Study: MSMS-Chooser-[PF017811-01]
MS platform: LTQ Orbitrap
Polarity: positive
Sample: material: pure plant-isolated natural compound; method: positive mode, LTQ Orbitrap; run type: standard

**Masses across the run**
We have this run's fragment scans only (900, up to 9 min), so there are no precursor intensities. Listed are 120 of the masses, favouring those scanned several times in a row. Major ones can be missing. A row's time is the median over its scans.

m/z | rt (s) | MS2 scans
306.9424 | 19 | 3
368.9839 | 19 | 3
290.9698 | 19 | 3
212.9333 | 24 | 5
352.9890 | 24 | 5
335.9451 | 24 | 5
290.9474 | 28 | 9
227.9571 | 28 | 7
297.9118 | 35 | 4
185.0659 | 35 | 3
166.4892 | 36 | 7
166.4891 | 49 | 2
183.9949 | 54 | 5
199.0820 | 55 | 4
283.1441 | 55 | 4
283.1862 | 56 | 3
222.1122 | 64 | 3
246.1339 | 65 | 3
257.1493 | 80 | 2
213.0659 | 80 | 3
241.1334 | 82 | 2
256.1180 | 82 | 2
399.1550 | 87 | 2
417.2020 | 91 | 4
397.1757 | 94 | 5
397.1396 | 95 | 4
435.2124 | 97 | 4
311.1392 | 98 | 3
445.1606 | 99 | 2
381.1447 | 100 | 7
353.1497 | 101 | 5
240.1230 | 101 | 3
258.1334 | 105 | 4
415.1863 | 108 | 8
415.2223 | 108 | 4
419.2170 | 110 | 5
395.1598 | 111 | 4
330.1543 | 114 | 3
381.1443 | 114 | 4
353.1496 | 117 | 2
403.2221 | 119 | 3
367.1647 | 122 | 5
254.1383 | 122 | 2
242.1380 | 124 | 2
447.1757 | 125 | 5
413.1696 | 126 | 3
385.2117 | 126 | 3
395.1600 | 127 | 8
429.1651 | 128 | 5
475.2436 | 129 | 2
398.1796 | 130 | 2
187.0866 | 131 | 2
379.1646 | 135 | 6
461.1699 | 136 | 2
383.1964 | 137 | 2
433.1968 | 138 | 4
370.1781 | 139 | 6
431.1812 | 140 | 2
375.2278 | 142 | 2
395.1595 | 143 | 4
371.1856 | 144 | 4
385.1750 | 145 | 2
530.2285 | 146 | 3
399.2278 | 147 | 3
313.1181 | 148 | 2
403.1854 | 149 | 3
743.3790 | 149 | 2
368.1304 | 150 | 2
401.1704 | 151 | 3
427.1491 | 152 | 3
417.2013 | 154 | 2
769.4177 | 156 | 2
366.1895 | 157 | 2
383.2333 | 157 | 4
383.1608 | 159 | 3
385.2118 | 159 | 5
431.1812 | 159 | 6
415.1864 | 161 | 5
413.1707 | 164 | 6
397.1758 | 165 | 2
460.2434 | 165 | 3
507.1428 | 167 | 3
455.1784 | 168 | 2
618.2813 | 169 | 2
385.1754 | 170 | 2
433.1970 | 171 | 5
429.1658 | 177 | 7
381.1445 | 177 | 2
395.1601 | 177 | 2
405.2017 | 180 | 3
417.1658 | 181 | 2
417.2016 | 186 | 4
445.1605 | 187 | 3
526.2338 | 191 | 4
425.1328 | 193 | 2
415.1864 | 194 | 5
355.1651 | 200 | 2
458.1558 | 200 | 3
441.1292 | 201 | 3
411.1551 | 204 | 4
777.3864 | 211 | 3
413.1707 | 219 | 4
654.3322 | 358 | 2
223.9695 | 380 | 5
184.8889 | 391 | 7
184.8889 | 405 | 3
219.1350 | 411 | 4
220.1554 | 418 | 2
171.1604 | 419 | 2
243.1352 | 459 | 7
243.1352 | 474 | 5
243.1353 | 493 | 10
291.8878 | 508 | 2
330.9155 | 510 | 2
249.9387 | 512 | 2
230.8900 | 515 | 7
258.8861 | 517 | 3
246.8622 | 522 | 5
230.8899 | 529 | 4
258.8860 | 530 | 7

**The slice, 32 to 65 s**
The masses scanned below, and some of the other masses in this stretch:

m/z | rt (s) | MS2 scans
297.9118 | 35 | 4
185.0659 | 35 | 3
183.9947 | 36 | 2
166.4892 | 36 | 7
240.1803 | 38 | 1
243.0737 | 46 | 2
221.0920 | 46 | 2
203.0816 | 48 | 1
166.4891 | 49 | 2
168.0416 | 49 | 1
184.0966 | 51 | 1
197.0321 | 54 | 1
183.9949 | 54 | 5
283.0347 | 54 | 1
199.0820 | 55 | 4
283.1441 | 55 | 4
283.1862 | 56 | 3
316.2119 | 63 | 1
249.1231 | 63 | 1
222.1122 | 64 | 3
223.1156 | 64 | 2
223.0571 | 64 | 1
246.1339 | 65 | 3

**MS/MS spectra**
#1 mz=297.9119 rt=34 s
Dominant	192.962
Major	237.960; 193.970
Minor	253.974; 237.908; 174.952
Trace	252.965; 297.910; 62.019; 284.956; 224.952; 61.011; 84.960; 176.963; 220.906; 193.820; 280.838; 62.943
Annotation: Reads as inorganic or metal-containing ion.

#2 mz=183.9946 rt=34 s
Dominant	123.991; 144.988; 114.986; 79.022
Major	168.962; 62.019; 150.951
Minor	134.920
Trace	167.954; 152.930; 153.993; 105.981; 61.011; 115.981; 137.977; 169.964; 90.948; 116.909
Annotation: Reads as inorganic or metal-containing ion.

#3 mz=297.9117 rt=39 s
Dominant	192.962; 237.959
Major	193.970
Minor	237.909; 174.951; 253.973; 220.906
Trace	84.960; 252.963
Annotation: Reads as inorganic or metal-containing ion.

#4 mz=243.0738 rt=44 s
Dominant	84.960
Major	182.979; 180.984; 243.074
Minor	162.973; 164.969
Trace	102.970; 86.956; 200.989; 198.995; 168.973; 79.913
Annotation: Composition C11H12N2NaO3+; not identified further. This ion alone may not settle the call. Much of the strong signal is not assigned to this ion.

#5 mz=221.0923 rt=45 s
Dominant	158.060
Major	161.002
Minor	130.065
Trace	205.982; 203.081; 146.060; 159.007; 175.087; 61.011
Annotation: Composition C11H13N2O3+; not identified further.
Peak formulas, by exact mass:
- 203.081 C11H11N2O2+ (H2O lost)
- 175.087 C10H11N2O+ (CH2O2 lost)
- 158.060 C10H8NO+ (CH5NO2 lost)
- 146.060 C9H8NO+ (C2H5NO2 lost)
- 130.065 C9H8N+ (C2H5NO3 lost)

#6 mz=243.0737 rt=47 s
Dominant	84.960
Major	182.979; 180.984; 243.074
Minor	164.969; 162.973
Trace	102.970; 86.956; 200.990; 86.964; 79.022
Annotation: Composition C11H12N2NaO3+; not identified further. This ion alone may not settle the call. Much of the strong signal is not assigned to this ion.

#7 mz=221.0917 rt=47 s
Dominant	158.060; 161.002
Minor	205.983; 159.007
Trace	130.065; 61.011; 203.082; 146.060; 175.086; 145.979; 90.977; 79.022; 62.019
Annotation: Composition C11H13N2O3+; not identified further.

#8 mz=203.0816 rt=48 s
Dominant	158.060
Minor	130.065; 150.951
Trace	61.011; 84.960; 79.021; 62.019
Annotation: Composition C11H11N2O2+; not identified further.
Peak formulas, by exact mass:
- 158.060 C10H8NO+ (CH3NO lost)
- 130.065 C9H8N+ (C2H3NO2 lost)

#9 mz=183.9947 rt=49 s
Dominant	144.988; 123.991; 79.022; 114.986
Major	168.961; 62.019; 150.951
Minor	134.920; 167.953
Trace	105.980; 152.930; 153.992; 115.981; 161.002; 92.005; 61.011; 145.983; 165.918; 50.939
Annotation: Reads as inorganic or metal-containing ion.

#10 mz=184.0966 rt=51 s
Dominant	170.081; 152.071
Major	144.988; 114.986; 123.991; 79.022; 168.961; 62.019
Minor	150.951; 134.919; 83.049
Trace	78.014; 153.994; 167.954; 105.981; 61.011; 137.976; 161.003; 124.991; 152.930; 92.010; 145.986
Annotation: [M+H]+ of C9H13NO3; a weak lead is Ginkgotoxin, COCc1c(CO)cnc(C)c1O or something close to it. Much of the strong signal is not assigned to this ion.

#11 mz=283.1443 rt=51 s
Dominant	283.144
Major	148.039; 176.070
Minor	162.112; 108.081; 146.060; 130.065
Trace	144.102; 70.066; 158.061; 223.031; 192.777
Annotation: Ion C17H19N2O2+, likely [M+H]+ of C17H18N2O2; structure open.
Peak formulas, by exact mass:
- 283.144 C17H19N2O2+ precursor
- 176.070 C10H10NO2+
- 158.061 C10H8NO+
- 148.039 C8H6NO2+
- 146.060 C9H8NO+
- 144.102 C7H14NO2+
- 130.065 C9H8N+
- 108.081 C7H10N+
- 70.066 C4H8N+

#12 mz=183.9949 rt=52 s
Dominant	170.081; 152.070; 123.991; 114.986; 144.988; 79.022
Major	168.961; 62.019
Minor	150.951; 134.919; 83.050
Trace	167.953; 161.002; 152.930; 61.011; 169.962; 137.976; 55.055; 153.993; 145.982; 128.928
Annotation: Reads as inorganic or metal-containing ion.

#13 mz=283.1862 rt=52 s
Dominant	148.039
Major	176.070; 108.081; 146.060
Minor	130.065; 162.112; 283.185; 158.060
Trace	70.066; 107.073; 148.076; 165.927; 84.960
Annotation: Best ion formula, uncertain: C11H27N2O6+. A better scan would help confirm this.

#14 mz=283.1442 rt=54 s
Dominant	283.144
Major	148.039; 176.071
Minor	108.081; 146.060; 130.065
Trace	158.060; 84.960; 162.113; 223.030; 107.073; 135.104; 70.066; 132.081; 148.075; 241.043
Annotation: Ion C17H19N2O2+, likely [M+H]+ of C17H18N2O2; structure open.
Peak formulas, by exact mass:
- 283.144 C17H19N2O2+ precursor
- 176.071 C10H10NO2+
- 158.060 C10H8NO+
- 148.039 C8H6NO2+
- 146.060 C9H8NO+
- 130.065 C9H8N+
- 108.081 C7H10N+

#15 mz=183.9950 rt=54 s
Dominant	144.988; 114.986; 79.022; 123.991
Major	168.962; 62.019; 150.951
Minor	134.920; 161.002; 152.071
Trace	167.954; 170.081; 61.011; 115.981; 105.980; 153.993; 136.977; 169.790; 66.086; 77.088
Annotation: Reads as inorganic or metal-containing ion.

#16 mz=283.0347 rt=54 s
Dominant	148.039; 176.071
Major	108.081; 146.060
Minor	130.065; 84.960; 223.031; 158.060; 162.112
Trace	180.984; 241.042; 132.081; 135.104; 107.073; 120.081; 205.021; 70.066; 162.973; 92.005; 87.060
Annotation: Unassigned.

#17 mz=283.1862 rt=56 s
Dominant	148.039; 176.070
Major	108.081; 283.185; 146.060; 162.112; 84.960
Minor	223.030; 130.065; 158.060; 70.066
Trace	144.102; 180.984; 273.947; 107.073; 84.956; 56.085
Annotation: Composition C11H27N2O6+; not identified further. A better scan would help confirm this.

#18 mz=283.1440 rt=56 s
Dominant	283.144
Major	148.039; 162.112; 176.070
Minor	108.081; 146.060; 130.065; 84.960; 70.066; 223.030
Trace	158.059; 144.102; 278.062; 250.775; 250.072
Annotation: Ion C17H19N2O2+, likely [M+H]+ of C17H18N2O2; structure open.
Peak formulas, by exact mass:
- 283.144 C17H19N2O2+ precursor
- 176.070 C10H10NO2+
- 158.059 C10H8NO+
- 148.039 C8H6NO2+
- 146.060 C9H8NO+
- 144.102 C7H14NO2+
- 130.065 C9H8N+
- 108.081 C7H10N+
- 70.066 C4H8N+

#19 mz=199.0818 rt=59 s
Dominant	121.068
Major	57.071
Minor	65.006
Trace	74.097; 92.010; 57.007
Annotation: No confident match or formula.

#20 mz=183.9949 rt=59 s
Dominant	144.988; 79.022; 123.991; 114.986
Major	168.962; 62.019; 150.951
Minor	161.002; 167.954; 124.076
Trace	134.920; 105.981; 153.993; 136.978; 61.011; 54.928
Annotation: Reads as inorganic or metal-containing ion.

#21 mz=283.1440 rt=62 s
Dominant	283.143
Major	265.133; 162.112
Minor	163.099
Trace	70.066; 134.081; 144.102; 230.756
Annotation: Best ion formula, uncertain: C17H19N2O2+.
Peak formulas, by exact mass:
- 283.143 C17H19N2O2+ precursor
- 265.133 C17H17N2O+ (H2O lost)
- 163.099 C10H13NO+•
- 144.102 C7H14NO2+
- 70.066 C4H8N+

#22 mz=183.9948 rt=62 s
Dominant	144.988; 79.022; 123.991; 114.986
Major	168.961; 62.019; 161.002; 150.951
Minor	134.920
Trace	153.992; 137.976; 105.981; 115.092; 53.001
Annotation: Reads as inorganic or metal-containing ion.

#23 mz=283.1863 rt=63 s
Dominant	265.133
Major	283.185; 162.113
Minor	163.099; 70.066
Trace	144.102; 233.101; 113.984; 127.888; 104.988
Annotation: Composition C11H27N2O6+; not identified further.

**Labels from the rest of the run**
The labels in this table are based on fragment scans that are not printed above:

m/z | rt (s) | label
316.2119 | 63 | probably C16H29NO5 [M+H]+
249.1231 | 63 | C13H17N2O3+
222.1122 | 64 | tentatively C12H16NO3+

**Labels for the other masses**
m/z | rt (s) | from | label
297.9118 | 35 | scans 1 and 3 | probably an inorganic or metal-containing ion
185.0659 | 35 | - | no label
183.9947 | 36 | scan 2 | probably an inorganic or metal-containing ion
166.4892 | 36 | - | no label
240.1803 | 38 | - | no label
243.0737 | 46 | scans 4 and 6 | probably C11H12N2NaO3+ (the spectrum may be mixed)
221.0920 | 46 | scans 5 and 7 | C11H13N2O3+
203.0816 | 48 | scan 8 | C11H11N2O2+
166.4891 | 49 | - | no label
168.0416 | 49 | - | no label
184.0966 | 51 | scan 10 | tentatively Ginkgotoxin or an isomer, C9H13NO3 [M+H]+ (the spectrum may be mixed)
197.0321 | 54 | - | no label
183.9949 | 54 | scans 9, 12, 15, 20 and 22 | probably an inorganic or metal-containing ion
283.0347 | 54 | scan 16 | no label
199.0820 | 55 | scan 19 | no label
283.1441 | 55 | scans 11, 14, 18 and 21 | probably C17H18N2O2 [M+H]+
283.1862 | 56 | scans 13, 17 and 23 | tentatively C11H27N2O6+
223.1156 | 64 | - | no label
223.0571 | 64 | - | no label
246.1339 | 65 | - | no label